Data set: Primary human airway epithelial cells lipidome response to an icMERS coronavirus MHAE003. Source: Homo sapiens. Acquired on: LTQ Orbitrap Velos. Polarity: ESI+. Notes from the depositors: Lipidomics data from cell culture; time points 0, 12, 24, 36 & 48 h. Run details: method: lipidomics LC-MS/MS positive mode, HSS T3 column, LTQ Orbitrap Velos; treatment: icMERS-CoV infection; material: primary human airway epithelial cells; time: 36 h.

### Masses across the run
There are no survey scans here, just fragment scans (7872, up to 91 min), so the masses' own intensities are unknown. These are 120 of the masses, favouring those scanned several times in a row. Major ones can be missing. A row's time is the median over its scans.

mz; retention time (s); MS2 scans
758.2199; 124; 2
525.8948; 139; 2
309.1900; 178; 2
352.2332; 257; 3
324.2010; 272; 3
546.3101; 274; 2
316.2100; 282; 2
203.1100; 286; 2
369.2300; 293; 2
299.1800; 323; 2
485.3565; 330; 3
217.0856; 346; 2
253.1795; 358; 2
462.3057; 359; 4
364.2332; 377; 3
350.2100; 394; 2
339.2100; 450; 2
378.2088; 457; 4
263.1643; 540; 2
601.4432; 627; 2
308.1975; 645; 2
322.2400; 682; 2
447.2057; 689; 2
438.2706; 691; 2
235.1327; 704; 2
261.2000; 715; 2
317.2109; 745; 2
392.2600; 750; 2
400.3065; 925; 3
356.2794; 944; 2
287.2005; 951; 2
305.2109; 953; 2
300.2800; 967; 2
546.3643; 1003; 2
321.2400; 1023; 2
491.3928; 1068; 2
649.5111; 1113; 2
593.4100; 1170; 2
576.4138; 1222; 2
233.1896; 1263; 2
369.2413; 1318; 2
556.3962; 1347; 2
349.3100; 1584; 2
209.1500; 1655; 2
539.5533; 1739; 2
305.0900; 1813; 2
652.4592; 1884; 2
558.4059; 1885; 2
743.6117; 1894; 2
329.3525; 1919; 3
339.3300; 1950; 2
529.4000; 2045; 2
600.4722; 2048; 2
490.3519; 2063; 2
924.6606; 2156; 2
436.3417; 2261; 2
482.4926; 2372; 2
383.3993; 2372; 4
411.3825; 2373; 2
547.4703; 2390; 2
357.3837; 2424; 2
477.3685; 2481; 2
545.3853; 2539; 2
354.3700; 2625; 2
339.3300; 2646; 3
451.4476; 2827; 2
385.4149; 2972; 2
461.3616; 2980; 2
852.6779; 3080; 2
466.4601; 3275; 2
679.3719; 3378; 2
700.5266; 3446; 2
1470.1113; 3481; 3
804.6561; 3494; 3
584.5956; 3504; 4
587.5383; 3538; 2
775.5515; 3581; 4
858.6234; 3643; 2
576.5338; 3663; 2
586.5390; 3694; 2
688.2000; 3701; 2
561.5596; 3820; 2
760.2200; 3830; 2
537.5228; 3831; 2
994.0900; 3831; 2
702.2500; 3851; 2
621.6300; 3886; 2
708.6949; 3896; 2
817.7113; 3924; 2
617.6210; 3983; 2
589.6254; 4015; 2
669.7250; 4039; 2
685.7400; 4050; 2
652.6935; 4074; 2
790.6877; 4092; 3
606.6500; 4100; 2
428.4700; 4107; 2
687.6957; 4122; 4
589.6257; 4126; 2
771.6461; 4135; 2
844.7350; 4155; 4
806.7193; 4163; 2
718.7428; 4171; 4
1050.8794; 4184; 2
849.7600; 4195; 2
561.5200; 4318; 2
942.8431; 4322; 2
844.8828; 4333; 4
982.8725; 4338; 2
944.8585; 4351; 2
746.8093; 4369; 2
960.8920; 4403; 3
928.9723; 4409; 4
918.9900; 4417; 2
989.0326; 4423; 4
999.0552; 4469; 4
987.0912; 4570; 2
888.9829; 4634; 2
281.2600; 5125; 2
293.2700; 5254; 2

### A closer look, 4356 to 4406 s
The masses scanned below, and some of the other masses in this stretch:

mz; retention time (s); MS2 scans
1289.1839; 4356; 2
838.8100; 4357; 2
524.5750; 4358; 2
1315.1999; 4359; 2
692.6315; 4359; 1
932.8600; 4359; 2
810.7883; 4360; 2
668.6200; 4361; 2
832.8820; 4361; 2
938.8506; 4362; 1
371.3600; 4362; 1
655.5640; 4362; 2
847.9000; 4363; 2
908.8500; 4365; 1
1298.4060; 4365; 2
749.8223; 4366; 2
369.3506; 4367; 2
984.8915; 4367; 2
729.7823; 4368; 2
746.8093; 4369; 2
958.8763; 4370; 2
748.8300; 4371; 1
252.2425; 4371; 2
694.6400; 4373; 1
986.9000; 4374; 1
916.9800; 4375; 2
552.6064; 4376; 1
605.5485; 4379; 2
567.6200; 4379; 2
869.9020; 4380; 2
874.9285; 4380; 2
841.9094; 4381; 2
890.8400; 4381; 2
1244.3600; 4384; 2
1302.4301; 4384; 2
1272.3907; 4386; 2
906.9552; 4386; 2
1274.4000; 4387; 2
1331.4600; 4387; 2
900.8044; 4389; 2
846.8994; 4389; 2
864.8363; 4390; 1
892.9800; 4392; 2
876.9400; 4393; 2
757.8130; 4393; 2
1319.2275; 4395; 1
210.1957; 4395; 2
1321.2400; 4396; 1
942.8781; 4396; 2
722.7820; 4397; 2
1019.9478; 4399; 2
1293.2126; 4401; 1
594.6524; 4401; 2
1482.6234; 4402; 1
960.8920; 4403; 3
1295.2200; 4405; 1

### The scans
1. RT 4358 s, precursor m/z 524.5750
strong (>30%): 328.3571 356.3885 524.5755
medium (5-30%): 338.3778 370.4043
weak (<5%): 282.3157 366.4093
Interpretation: Composition C35H74NO+; not identified further. Likely class: Organonitrogen compounds.
Assigned peaks:
328.3571 C21H46NO+
338.3778 C23H48N+
356.3885 C23H50NO+
370.4043 C24H52NO+
524.5755 C35H74NO+ precursor

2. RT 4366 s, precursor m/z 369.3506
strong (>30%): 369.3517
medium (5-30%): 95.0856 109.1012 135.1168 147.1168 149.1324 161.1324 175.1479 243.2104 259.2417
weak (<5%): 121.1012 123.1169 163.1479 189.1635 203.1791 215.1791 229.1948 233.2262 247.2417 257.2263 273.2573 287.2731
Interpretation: Composition C27H45+; not identified further.
Assigned peaks:
95.0856 C7H11+
109.1012 C8H13+
121.1012 C9H13+
123.1169 C9H15+
135.1168 C10H15+
147.1168 C11H15+
149.1324 C11H17+
161.1324 C12H17+
163.1479 C12H19+
175.1479 C13H19+
189.1635 C14H21+
203.1791 C15H23+
215.1791 C16H23+
229.1948 C17H25+
233.2262 C17H29+
243.2104 C18H27+
247.2417 C18H31+
257.2263 C19H29+
259.2417 C19H31+
273.2573 C20H33+ (C7H12 lost)
287.2731 C21H35+ (C6H10 lost)
369.3517 C27H45+ precursor

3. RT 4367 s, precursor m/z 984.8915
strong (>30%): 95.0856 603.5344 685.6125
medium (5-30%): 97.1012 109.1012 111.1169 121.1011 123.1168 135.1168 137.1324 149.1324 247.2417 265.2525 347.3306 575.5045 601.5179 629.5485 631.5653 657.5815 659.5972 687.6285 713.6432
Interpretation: Lipid: TG 60:4 (C63H114O6, [M+NH4]+).
Assigned peaks:
95.0856 C7H11+
97.1012 C7H13+
109.1012 C8H13+
111.1169 C8H15+
121.1011 C9H13+
123.1168 C9H15+
135.1168 C10H15+
137.1324 C10H17+
149.1324 C11H17+
247.2417 C18H31+
265.2525 C18H33O+
347.3306 C24H43O+
575.5045 C37H67O4+
601.5179 C39H69O4+
603.5344 C39H71O4+
629.5485 C41H73O4+
631.5653 C41H75O4+
657.5815 C43H77O4+
659.5972 C43H79O4+
685.6125 C45H81O4+
687.6285 C45H83O4+
713.6432 C47H85O4+

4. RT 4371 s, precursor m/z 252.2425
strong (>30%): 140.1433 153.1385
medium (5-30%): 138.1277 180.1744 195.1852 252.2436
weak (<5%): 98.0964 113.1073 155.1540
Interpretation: C15H30N3+; most likely C15H29N3 as [M+H]+. No structure assigned.
Assigned peaks:
98.0964 C6H12N+
138.1277 C9H16N+
140.1433 C9H18N+
153.1385 C9H17N2+ (C6H13N lost)
155.1540 C9H19N2+ (C6H11N lost)
180.1744 C12H22N+ (C3H8N2 lost)
195.1852 C12H23N2+ (C3H7N lost)
252.2436 C15H30N3+ precursor

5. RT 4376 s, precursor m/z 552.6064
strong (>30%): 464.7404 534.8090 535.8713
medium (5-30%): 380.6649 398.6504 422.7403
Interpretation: Tentative composition C37H78NO+.

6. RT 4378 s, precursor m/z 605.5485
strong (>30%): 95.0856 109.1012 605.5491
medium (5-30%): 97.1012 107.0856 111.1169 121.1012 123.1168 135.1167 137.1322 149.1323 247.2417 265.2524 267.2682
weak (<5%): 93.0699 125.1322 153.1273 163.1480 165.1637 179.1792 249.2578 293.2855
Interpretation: C39H73O4+; most likely C39H74O5 as [M+H-H2O]+. No structure assigned.
Assigned peaks:
93.0699 C7H9+
95.0856 C7H11+
97.1012 C7H13+
107.0856 C8H11+
109.1012 C8H13+
111.1169 C8H15+
121.1012 C9H13+
123.1168 C9H15+
125.1322 C9H17+
135.1167 C10H15+
137.1322 C10H17+
149.1323 C11H17+
153.1273 C10H17O+
163.1480 C12H19+
165.1637 C12H21+
179.1792 C13H23+
247.2417 C18H31+
249.2578 C18H33+
265.2524 C18H33O+
267.2682 C18H35O+
605.5491 C39H73O4+ precursor

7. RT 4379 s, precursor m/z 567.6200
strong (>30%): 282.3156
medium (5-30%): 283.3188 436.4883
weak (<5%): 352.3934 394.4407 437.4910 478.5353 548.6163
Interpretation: Tentative formulas, best first: C37H79N2O+, score 0.11.

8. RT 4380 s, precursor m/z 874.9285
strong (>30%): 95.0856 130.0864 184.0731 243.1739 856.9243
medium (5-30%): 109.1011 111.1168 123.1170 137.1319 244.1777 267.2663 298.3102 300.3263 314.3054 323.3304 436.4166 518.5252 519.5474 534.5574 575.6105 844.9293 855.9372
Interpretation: Low-mass fragments fit 137.1319 C10H17+, 123.1170 C9H15+, 111.1168 C8H15+, 109.1011 C8H13+, 95.0856 C7H11+.

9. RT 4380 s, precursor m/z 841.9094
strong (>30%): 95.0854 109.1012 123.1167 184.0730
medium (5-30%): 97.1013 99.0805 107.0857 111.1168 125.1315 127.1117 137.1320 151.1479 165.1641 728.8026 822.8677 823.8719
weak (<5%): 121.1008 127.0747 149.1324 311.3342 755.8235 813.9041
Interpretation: Low-mass fragments fit 165.1641 C12H21+, 151.1479 C11H19+, 137.1320 C10H17+, 125.1315 C9H17+, 123.1167 C9H15+, 111.1168 C8H15+, 109.1012 C8H13+, 107.0857 C8H11+, 97.1013 C7H13+, 95.0854 C7H11+.

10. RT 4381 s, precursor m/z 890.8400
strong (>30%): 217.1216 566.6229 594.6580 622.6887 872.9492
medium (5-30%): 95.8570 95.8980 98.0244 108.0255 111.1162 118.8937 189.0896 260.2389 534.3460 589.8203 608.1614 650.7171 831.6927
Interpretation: Low-mass fragments fit 111.1162 C8H15+, 98.0244 C4H4NO2+.

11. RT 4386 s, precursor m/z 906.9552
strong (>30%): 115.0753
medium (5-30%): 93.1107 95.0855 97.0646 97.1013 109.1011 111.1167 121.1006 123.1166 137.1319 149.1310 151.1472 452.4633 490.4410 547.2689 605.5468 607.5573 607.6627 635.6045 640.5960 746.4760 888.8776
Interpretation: Low-mass fragments fit 137.1319 C10H17+, 123.1166 C9H15+, 121.1006 C9H13+, 111.1167 C8H15+, 109.1011 C8H13+, 97.1013 C7H13+, 95.0855 C7H11+.

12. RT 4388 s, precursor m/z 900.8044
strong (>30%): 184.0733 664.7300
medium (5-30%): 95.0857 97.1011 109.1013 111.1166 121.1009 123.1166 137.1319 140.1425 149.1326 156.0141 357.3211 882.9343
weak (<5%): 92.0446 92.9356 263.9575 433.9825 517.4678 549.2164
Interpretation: Low-mass fragments fit 149.1326 C11H17+, 140.1425 C9H18N+, 137.1319 C10H17+, 123.1166 C9H15+, 121.1009 C9H13+, 111.1166 C8H15+, 109.1013 C8H13+, 97.1011 C7H13+, 95.0857 C7H11+.

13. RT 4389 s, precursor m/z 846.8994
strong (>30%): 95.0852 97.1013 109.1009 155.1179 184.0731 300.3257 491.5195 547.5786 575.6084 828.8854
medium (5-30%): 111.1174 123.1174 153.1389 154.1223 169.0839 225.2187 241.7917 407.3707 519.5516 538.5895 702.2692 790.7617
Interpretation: Low-mass fragments fit 153.1389 C9H17N2+, 123.1174 C9H15+, 111.1174 C8H15+, 109.1009 C8H13+, 97.1013 C7H13+, 95.0852 C7H11+.

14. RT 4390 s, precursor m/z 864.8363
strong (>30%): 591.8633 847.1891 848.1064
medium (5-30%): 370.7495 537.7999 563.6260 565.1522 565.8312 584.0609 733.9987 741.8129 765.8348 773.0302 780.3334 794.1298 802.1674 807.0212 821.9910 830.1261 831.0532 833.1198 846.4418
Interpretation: Tentative composition C55H110NO5+. A better scan would help confirm this.

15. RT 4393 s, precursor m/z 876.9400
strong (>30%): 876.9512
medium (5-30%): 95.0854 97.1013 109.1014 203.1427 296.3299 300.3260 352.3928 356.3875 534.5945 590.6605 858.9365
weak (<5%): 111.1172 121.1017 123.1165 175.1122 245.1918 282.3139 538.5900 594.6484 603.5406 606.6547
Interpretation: Low-mass fragments fit 123.1165 C9H15+, 121.1017 C9H13+, 111.1172 C8H15+, 109.1014 C8H13+, 97.1013 C7H13+, 95.0854 C7H11+.

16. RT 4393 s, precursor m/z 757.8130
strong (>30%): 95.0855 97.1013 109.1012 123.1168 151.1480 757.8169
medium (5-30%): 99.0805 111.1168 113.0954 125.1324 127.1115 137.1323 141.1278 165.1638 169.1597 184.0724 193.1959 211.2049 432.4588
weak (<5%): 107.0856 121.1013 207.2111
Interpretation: Tentative formulas, best first: C53H105O+, score 0.61. If right, neutral C53H104O, [M+H]+. Under C53H105O+: fragments: 211.2049 C14H27O+, 207.2111 C15H27+, 193.1959 C14H25+, 169.1597 C11H21O+, 165.1638 C12H21+, 151.1480 C11H19+, 141.1278 C9H17O+, 137.1323 C10H17+, 127.1115 C8H15O+, 125.1324 C9H17+, 123.1168 C9H15+, 121.1013 C9H13+, 113.0954 C7H13O+, 111.1168 C8H15+, 109.1012 C8H13+, 107.0856 C8H11+, 99.0805 C6H11O+, 97.1013 C7H13+, 95.0855 C7H11+.

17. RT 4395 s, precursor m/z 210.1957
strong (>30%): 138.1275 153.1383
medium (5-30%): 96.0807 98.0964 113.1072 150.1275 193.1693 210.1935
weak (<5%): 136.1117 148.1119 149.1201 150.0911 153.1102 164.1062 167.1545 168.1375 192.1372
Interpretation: C12H24N3+; most likely C12H23N3 as [M+H]+. No structure assigned.
Assigned peaks:
96.0807 C6H10N+
98.0964 C6H12N+
113.1072 C6H13N2+ (C6H11N lost)
138.1275 C9H16N+ (C3H8N2 lost)
150.1275 C10H16N+ (C2H8N2 lost)
153.1383 C9H17N2+ (C3H7N lost)
193.1693 C12H21N2+ (NH3 lost)

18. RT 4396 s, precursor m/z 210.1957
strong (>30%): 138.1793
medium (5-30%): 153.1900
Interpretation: Composition C12H24N3+; not identified further. A better scan would help confirm this. Some main peaks are unassigned, so the spectrum may be mixed.

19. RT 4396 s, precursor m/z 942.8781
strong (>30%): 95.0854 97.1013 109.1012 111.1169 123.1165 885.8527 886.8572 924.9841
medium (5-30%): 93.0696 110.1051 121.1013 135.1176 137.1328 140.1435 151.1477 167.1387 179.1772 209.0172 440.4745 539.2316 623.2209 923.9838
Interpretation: Tentative composition C61H116NO5+. A better scan would help confirm this.
Assigned peaks:
93.0696 C7H9+
95.0854 C7H11+
97.1013 C7H13+
109.1012 C8H13+
111.1169 C8H15+
121.1013 C9H13+
123.1165 C9H15+
135.1176 C10H15+
137.1328 C10H17+
140.1435 C9H18N+
151.1477 C11H19+
885.8527 C58H111NO4+•
886.8572 C58H112NO4+ (C3H4O lost)
Chance of each structure for C61H115NO5 [M+H]+:
CCCCCCCCC=CCCCCCCCCCC(=O)OCCCCCC=CC=CCCCCCCCCC(=O)NC(CO)C(O)CCCCCCCCCCCCCCCCCCCC 3%
CCCCC=CCC=CCCCCCCCC(=O)OCCCCCCC=CCCCCCCCCCC(=O)NC(CO)C(O)CCCCCCCCCCCCCCCCCCCCCCC 3%
CCCCCCC=CCC=CCCCCCCCC(=O)OCCCCCCCCCC=CCCCCCCCC(=O)NC(CO)C(O)CCCCCCCCCCCCCCCCCCCC 3%
CCCCCCCCC=CCCCCCCCCCC(=O)OCCCCCC=CC=CCCCCCCCCCCCCC(=O)NC(CO)C(O)CCCCCCCCCCCCCCCC 3%
none of these 88%

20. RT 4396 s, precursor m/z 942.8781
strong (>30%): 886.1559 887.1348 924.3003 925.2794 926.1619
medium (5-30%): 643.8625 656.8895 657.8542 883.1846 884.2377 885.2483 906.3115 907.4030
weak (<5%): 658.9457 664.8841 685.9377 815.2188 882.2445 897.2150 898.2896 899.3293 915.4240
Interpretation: Tentative composition C61H116NO5+. A better scan would help confirm this. Some main peaks are unassigned, so the spectrum may be mixed.

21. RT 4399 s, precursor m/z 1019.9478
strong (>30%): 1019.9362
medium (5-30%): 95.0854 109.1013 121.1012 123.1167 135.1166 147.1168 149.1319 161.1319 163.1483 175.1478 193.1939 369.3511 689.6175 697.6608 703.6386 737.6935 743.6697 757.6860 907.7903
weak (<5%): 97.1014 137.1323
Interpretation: Tentative composition C72H123O2+. A better scan would help confirm this.
Assigned peaks:
95.0854 C7H11+
97.1014 C7H13+
109.1013 C8H13+
121.1012 C9H13+
123.1167 C9H15+
135.1166 C10H15+
137.1323 C10H17+
147.1168 C11H15+
149.1319 C11H17+
161.1319 C12H17+
163.1483 C12H19+
175.1478 C13H19+
193.1939 C14H25+
369.3511 C27H45+
697.6608 C51H85+
703.6386 C49H83O2+
737.6935 C54H89+
743.6697 C52H87O2+
757.6860 C53H89O2+
Chance of each structure for C72H122O2 [M+H]+:
CC(C)CCCC(C)C1CCC2C3CC=C4CC(CCCCCCCCC=CCCCCCCCC(=O)OC5CCC6(C)C(=CCC7C6CCC6(C)C(C(C)CCCC(C)C)CCC76)C5)CCC4(C)C3CCC12C 27%
none of these 73%

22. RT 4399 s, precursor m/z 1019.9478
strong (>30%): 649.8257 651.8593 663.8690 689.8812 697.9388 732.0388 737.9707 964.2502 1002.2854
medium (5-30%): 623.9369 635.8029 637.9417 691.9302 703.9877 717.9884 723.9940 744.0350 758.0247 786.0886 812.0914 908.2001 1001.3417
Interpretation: Tentative composition C72H123O2+. A better scan would help confirm this. Some main peaks are unassigned, so the spectrum may be mixed.

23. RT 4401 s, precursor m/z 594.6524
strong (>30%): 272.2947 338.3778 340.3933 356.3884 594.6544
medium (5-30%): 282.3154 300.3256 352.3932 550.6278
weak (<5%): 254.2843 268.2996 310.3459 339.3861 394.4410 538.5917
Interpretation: Composition C40H84NO+; not identified further.
Assigned peaks:
272.2947 C17H38NO+
282.3154 C19H40N+
300.3256 C19H42NO+
338.3778 C23H48N+
340.3933 C23H50N+
352.3932 C24H50N+
356.3884 C23H50NO+
538.5917 C36H76NO+ (C4H8 lost)
550.6278 C38H80N+ (C2H4O lost)
594.6544 C40H84NO+ precursor

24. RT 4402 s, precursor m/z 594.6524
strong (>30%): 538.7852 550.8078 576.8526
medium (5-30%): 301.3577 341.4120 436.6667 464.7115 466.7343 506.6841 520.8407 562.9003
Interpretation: Composition C40H84NO+; not identified further. A better scan would help confirm this.

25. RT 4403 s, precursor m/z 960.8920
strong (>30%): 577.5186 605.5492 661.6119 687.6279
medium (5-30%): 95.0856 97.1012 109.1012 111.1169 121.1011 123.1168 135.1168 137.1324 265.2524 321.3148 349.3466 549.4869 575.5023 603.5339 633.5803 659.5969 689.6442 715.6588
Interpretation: [M+NH4]+ of TG 58:2, C61H114O6 (rule-based lipid annotation). Only the total of carbons and double bonds is known.
Assigned peaks:
95.0856 C7H11+
97.1012 C7H13+
109.1012 C8H13+
111.1169 C8H15+
121.1011 C9H13+
123.1168 C9H15+
135.1168 C10H15+
137.1324 C10H17+
265.2524 C18H33O+
321.3148 C22H41O+
349.3466 C24H45O+
549.4869 C35H65O4+
575.5023 C37H67O4+
577.5186 C37H69O4+
603.5339 C39H71O4+
605.5492 C39H73O4+
633.5803 C41H77O4+
659.5969 C43H79O4+
661.6119 C43H81O4+
687.6279 C45H83O4+
689.6442 C45H85O4+
715.6588 C47H87O4+

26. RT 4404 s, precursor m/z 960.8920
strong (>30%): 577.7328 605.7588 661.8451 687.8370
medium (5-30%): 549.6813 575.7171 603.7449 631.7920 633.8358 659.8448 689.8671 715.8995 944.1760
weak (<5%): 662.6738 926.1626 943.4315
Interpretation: Tentative composition C61H118NO6+.

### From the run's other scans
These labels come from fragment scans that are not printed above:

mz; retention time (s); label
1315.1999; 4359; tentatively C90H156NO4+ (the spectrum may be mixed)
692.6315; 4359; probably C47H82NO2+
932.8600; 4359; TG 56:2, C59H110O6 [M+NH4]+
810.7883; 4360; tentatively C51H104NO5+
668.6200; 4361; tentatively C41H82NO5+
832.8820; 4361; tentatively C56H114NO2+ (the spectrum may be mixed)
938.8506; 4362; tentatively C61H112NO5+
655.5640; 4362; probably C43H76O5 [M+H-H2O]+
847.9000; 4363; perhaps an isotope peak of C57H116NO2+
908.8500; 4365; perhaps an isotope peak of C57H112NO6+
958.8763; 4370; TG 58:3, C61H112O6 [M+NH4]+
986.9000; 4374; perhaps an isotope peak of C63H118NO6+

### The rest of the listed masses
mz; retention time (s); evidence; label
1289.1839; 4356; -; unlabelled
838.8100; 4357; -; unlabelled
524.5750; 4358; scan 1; C35H74NO+
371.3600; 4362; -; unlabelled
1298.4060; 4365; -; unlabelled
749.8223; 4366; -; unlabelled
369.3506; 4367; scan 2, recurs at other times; C27H45+ (perhaps background, or a peak's tail)
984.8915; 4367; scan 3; TG 60:4, C63H114O6 [M+NH4]+
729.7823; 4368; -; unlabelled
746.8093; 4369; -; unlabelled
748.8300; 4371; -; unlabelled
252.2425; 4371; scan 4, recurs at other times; probably C15H29N3 [M+H]+ (perhaps background, or a peak's tail)
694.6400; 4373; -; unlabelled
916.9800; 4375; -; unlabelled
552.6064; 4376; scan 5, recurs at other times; tentatively C37H78NO+ (perhaps background, or a peak's tail)
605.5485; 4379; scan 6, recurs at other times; probably C39H74O5 [M+H-H2O]+ (perhaps background, or a peak's tail)
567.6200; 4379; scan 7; unlabelled
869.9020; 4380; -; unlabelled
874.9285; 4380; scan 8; unlabelled
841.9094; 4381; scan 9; unlabelled
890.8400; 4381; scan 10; unlabelled
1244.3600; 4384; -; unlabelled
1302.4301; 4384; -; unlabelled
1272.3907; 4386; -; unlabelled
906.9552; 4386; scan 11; unlabelled
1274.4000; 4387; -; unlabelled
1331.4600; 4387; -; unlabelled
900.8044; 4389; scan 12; unlabelled
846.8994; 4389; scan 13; unlabelled
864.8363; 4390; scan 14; tentatively C55H110NO5+
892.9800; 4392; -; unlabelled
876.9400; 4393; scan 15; unlabelled
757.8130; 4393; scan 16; unlabelled
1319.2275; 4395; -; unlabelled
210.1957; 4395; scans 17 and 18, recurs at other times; probably C12H23N3 [M+H]+ (perhaps background, or a peak's tail)
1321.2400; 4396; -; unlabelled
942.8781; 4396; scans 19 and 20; tentatively C61H116NO5+
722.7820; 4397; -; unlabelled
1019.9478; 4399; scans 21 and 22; tentatively C72H123O2+
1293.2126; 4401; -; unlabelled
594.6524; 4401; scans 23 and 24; C40H84NO+
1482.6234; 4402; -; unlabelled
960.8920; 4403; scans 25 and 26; TG 58:2, C61H114O6 [M+NH4]+
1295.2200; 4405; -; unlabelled